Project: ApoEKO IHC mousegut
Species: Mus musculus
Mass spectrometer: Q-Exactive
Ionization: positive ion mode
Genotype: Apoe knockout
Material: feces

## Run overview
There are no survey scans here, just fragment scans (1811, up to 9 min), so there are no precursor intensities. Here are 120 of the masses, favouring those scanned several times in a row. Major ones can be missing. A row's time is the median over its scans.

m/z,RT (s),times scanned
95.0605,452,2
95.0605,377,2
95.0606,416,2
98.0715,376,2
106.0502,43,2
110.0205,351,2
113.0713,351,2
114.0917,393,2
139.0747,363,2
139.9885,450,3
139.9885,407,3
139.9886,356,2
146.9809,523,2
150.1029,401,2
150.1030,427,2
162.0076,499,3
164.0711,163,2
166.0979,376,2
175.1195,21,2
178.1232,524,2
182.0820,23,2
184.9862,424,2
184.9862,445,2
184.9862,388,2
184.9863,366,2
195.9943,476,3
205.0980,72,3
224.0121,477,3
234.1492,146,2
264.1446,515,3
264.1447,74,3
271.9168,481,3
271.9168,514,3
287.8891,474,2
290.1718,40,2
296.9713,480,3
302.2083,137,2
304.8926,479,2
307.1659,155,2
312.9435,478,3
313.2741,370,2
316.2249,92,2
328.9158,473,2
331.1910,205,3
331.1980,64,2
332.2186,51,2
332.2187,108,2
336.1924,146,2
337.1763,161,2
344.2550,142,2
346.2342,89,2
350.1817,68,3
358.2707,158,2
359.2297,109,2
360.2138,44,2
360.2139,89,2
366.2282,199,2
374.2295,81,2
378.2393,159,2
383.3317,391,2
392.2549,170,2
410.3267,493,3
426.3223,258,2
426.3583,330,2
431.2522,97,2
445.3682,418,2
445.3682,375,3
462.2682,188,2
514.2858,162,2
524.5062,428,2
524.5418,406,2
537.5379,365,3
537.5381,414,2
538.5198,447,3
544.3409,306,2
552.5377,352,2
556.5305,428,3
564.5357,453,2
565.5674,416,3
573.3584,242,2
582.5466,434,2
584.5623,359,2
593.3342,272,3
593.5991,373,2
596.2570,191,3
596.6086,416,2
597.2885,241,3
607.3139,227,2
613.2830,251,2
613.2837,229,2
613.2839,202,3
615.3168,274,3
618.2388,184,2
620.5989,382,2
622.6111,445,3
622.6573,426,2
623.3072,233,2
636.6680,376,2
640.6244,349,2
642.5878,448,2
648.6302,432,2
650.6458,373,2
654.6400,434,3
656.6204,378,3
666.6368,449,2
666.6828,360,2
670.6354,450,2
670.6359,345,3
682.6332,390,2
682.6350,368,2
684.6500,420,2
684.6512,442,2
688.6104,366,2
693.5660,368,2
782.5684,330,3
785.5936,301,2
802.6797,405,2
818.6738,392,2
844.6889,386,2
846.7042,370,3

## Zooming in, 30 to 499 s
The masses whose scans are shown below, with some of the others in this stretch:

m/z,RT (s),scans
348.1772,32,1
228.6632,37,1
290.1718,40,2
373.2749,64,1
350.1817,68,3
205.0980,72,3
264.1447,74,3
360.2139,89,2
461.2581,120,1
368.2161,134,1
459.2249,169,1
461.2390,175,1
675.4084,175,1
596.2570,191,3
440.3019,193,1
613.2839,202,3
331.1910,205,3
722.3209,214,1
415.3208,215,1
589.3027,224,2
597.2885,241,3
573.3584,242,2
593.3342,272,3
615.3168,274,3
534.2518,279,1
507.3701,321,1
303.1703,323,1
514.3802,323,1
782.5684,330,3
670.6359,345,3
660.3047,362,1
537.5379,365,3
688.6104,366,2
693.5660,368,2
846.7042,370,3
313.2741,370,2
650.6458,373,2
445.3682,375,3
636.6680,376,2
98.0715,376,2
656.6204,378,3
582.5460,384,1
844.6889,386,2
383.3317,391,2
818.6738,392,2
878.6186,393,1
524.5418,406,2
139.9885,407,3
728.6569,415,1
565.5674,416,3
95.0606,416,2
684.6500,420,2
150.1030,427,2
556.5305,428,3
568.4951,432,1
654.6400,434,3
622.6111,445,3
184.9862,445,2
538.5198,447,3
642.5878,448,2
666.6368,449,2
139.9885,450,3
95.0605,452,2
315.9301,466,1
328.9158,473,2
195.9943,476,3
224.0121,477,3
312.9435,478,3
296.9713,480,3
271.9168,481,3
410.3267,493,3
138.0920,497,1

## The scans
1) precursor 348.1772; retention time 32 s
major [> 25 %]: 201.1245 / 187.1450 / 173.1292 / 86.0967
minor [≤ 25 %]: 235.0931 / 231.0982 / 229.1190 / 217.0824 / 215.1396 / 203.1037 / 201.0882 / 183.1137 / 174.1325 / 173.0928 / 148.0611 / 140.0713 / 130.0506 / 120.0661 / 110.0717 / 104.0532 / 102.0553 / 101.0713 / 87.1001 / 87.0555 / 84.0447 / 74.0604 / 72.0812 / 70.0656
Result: Ion C14H26N3O7+, likely [M+H]+ of C14H25N3O7; structure open. Confidence 0.96. Likely class: Polypeptides.
Ranked candidates for C14H25N3O7 [M+H]+:
- 17% Leu-Ser-Glu, CC(C)CC(N)C(=O)NC(CO)C(=O)NC(CCC(=O)O)C(=O)O
- 83% not listed

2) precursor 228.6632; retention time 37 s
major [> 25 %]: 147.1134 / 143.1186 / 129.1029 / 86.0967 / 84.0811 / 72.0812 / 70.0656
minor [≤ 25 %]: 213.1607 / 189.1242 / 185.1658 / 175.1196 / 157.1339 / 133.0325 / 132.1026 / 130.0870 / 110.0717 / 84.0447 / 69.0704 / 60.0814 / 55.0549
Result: Unknown.

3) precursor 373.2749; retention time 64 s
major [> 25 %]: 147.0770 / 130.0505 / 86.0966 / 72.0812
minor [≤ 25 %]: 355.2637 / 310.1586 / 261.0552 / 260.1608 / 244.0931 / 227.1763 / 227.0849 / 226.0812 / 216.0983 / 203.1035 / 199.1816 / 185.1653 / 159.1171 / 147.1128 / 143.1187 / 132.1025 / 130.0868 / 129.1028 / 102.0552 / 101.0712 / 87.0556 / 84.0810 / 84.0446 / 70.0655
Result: Neutral losses: H2O to 355.2637. By mass alone: 147.0770 C5H11N2O3+, 130.0505 C5H8NO3+, 86.0966 C5H12N+, 72.0812 C4H10N+, 70.0655 C4H8N+. Commonly read as 86.0966 (leucine or isoleucine immonium), 70.0655 (proline immonium), though other structures fit.

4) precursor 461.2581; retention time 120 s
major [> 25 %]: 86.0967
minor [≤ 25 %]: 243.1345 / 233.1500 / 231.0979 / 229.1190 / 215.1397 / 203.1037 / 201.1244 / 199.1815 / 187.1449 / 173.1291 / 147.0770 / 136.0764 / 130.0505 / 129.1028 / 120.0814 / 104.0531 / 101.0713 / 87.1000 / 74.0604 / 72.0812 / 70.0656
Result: By mass alone: 173.1291 C8H17N2O2+, 147.0770 C5H11N2O3+, 86.0967 C5H12N+, 72.0812 C4H10N+, 70.0656 C4H8N+. Commonly read as 86.0967 (leucine or isoleucine immonium), though other structures fit.

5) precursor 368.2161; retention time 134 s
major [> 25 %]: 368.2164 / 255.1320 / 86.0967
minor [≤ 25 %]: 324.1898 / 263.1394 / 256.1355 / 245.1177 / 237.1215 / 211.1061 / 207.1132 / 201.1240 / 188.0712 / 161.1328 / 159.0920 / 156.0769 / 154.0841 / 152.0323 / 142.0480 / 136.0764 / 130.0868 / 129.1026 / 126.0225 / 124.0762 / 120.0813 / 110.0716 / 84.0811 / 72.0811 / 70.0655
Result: Ion formula probably C16H31N3NaO5+. This ion alone may not settle the call. Confidence 0.69.

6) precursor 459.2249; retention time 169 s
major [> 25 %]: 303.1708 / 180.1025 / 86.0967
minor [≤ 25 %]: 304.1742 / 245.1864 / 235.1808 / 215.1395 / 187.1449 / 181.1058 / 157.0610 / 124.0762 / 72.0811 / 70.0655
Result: By mass alone: 157.0610 C6H9N2O3+, 124.0762 C7H10NO+, 86.0967 C5H12N+. Commonly read as 86.0967 (leucine or isoleucine immonium), though other structures fit. Candidate ion formulas, none certain: C23H31N4O6+ 0.38.

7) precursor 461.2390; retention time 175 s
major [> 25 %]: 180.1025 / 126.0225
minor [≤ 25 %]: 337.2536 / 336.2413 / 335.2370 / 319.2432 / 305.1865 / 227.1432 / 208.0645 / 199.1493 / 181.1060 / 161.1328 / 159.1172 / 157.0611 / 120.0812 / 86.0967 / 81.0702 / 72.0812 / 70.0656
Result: By mass alone: 157.0611 C6H9N2O3+, 120.0812 C8H10N+, 86.0967 C5H12N+, 72.0812 C4H10N+, 70.0656 C4H8N+. Commonly read as 86.0967 (leucine or isoleucine immonium), though other structures fit.

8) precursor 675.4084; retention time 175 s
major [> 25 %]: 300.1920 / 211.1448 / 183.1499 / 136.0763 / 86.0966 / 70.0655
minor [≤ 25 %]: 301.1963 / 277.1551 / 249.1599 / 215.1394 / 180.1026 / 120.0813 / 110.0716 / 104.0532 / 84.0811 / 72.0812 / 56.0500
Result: By mass alone: 136.0763 C8H10NO+, 120.0813 C8H10N+, 86.0966 C5H12N+, 72.0812 C4H10N+, 70.0655 C4H8N+. Commonly read as 136.0763 (tyrosine immonium), 120.0813 (phenylalanine immonium), 70.0655 (proline immonium), though other structures fit.

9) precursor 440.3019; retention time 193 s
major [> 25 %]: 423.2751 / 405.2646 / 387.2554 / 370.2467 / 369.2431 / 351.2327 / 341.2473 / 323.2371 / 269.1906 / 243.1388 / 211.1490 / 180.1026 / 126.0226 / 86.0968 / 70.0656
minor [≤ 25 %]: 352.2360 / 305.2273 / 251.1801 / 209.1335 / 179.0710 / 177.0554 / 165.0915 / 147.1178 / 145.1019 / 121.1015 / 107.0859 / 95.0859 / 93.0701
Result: Neutral losses: NH3 to 423.2751, H2O + NH3 to 405.2646. Ion formula probably C24H42NO6+. Confidence 0.83. Likely class: Steroids and steroid derivatives.

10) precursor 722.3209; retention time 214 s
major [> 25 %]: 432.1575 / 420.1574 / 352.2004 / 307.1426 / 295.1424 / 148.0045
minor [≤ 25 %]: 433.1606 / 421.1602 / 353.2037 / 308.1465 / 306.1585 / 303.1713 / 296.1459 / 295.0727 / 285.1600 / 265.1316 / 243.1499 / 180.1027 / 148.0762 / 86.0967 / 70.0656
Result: Ion C35H49N5NaO8S+, likely [M+Na]+ of C35H49N5O8S; structure open. Confidence 0.78. Likely class: Tetrapyrroles and derivatives. This ion alone may not settle the call.

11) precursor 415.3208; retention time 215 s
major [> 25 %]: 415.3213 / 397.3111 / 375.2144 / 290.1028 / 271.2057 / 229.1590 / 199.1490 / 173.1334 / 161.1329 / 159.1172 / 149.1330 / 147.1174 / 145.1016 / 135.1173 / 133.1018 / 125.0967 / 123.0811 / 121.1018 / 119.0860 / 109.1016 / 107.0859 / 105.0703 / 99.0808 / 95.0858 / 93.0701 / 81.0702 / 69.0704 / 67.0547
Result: Neutral losses: H2O to 397.3111. By mass alone: 161.1329 C12H17+, 159.1172 C12H15+, 109.1016 C8H13+, 107.0859 C8H11+, 81.0702 C6H9+.

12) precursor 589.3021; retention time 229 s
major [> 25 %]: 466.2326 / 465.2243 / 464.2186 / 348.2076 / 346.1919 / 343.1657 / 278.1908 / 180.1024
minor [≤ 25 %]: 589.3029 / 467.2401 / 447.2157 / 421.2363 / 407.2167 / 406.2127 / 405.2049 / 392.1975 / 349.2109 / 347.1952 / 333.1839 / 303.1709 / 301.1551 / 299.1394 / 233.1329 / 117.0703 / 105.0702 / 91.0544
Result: By mass alone: 105.0702 C8H9+, 91.0544 C7H7+.

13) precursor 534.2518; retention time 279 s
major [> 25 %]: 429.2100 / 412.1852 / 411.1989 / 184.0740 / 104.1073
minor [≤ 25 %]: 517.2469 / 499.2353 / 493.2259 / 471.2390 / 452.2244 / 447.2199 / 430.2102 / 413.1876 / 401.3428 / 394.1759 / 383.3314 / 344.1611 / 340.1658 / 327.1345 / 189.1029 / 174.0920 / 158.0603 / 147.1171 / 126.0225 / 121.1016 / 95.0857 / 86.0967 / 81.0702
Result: By mass alone: 121.1016 C9H13+, 104.1073 C5H14NO+, 86.0967 C5H12N+. Commonly read as 104.1073 (choline), though other structures fit.

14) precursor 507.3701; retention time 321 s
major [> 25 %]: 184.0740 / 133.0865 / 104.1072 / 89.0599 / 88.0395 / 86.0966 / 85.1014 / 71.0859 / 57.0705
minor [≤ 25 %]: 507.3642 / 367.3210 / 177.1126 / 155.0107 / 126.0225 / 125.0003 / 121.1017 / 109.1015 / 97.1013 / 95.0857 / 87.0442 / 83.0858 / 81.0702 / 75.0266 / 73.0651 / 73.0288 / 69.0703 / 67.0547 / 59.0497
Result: By mass alone: 133.0865 C6H13O3+, 104.1072 C5H14NO+, 89.0599 C4H9O2+, 71.0859 C5H11+, 57.0705 C4H9+. Commonly read as 133.0865 (polyethylene glycol unit), 104.1072 (choline), 89.0599 (polyethylene glycol unit), though other structures fit.

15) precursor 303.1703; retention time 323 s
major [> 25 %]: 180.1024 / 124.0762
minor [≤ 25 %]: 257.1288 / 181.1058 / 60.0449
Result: Ion formula probably C17H23N2O3+. Confidence 0.53.

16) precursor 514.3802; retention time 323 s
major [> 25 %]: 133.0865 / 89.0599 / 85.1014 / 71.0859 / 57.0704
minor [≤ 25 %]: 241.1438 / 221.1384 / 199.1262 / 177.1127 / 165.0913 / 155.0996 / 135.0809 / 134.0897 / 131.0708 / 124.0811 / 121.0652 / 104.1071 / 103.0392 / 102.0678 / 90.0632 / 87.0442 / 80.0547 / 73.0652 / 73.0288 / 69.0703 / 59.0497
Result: By mass alone: 133.0865 C6H13O3+, 89.0599 C4H9O2+, 85.1014 C6H13+, 71.0859 C5H11+, 57.0704 C4H9+. Commonly read as 133.0865 (polyethylene glycol unit), 89.0599 (polyethylene glycol unit), though other structures fit.

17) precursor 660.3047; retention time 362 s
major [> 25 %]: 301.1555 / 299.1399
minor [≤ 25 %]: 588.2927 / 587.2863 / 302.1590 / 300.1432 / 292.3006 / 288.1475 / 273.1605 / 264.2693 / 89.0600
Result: Ion C35H42N5O8+, likely [M+H]+ of C35H41N5O8; structure open. Confidence 0.74.

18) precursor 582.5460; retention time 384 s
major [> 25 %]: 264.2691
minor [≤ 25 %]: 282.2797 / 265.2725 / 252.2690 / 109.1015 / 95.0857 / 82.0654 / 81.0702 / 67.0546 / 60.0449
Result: Probably Cer 36:1;O3, C36H71NO4, as [M+H]+. Confidence 0.88.

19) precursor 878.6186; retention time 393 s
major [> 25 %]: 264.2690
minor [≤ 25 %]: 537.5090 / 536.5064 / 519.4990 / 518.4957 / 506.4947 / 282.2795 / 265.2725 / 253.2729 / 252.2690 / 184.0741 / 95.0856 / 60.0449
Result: A weak lead: Hex2Cer 34:1;O3, C46H87NO14, [M+H]+. Confidence 0.71.

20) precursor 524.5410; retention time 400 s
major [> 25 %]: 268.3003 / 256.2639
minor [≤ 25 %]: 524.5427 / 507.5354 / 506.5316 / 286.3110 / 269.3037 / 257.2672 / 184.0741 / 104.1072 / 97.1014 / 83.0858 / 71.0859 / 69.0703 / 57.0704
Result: Ion C34H70NO2+, likely [M+H]+ of C34H69NO2; structure open. Confidence 0.93.
Ranked candidates for C34H69NO2 [M+H]+:
- 28% N-[(2S,3R)-3-hydroxyoctadecan-2-yl]hexadecanamide, CCCCCCCCCCCCCCCC(=O)NC(C)C(O)CCCCCCCCCCCCCCC
- 72% not listed

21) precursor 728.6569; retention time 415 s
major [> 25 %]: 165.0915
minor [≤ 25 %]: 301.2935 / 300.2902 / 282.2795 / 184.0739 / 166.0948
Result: Candidate ion formulas, none certain: C47H86NO4+ 0.79. The first would be C47H82O4 as [M+NH4]+.

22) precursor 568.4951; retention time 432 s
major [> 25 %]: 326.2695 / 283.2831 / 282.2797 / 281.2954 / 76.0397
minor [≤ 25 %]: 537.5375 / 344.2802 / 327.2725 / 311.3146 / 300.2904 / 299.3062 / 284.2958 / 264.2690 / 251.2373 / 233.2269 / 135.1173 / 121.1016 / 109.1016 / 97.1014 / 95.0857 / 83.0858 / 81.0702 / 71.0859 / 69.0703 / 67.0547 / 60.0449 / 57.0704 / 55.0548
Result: Ion C34H66NO5+, likely [M+H]+ of C34H65NO5; structure open. Confidence 0.92. Likely class: Carboxylic acids and derivatives. This scan alone may not settle the call.
Ranked candidates for C34H65NO5 [M+H]+:
- 40% CC(C)CCCCCCCCCCCC(=O)OC(CCCCCCCCCCCC(C)C)CC(=O)NCC(=O)O
- 3% CCCCCCCCCCCCCCC(CC(=O)NCC(=O)O)OC(=O)CCCCCCCCCCCC(C)C
- 57% not listed

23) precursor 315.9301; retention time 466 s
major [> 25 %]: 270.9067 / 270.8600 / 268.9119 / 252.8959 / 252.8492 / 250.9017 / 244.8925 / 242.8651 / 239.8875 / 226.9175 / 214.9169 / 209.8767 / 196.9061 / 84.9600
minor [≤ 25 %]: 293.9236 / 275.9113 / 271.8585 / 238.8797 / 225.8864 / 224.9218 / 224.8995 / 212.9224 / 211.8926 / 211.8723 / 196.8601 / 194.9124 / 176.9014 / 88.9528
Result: Reads as inorganic or metal-containing ion. Confidence 0.80.

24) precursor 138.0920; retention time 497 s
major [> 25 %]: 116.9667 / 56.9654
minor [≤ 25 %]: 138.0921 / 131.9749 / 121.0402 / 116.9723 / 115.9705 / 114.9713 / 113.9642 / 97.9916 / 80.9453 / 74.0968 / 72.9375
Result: Ion formula probably C8H12NO+. Much of the strong signal is not assigned to this ion.

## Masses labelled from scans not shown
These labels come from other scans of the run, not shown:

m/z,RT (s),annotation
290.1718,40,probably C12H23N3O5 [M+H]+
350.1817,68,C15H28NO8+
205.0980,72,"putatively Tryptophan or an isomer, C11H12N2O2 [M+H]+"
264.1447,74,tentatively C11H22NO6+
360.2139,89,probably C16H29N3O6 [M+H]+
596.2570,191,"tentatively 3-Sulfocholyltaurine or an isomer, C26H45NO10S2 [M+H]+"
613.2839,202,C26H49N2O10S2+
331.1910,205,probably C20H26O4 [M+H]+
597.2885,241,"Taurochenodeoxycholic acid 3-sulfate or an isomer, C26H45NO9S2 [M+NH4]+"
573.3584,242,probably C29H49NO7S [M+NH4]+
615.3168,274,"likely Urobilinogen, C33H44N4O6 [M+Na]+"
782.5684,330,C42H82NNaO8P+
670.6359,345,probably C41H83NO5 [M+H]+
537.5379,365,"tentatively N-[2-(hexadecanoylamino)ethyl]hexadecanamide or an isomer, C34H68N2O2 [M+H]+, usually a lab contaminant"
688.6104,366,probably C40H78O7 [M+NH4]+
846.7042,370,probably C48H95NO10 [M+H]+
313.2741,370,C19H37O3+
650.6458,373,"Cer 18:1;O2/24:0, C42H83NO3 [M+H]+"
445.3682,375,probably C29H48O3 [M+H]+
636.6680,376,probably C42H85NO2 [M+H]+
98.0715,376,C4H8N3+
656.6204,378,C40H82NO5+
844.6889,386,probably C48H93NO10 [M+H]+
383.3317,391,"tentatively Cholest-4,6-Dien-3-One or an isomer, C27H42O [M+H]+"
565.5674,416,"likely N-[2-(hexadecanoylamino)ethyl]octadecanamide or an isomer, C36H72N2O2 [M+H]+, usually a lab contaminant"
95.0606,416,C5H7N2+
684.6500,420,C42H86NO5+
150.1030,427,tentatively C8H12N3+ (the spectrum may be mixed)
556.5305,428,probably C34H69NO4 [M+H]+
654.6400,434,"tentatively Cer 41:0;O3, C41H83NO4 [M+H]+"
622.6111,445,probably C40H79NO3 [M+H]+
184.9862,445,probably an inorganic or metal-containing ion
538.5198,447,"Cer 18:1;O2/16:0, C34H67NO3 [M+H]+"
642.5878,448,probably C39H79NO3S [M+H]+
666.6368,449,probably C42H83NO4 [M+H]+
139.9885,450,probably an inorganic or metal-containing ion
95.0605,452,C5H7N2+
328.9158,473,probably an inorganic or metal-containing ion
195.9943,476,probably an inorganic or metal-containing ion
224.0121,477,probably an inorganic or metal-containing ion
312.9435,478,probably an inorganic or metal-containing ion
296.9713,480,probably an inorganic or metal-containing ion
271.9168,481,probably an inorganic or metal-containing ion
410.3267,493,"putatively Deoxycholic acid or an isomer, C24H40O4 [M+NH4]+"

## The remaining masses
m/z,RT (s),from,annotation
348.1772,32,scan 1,probably C14H25N3O7 [M+H]+
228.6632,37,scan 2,unknown
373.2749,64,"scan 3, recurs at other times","unknown (perhaps background, or a peak's tail)"
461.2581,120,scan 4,unknown
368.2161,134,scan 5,tentatively C16H31N3NaO5+
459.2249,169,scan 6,unknown
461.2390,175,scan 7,unknown
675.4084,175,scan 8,unknown
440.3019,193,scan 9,tentatively C24H42NO6+
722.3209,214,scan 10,probably C35H49N5O8S [M+Na]+
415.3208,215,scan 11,unknown
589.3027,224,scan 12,unknown
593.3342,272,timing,probably [M+H]+ of the molecule that gives 615.3168 (likely Urobilinogen)
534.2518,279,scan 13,unknown
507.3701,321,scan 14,unknown
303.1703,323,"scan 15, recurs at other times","tentatively C17H23N2O3+ (perhaps background, or a peak's tail)"
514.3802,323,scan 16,unknown
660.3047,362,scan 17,probably C35H41N5O8 [M+H]+
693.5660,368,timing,probably [M+Na]+ of the molecule that gives 688.6104 (C40H78O7)
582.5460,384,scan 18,"likely Cer 36:1;O3, C36H71NO4 [M+H]+"
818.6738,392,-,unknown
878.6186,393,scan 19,"tentatively Hex2Cer 34:1;O3, C46H87NO14 [M+H]+"
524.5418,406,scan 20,probably C34H69NO2 [M+H]+
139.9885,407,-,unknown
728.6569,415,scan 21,unknown
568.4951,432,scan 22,probably C34H65NO5 [M+H]+
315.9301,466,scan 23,probably an inorganic or metal-containing ion
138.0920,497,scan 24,tentatively C8H12NO+ (the spectrum may be mixed)

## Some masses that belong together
- At 274 s, 2 masses probably come from one molecule, likely Urobilinogen (C33H44N4O6): 615.3168 [M+Na]+ and 593.3342 [M+H]+.
- At 366 s, 2 masses probably come from one molecule, C40H78O7: 688.6104 [M+NH4]+ and 693.5660 [M+Na]+.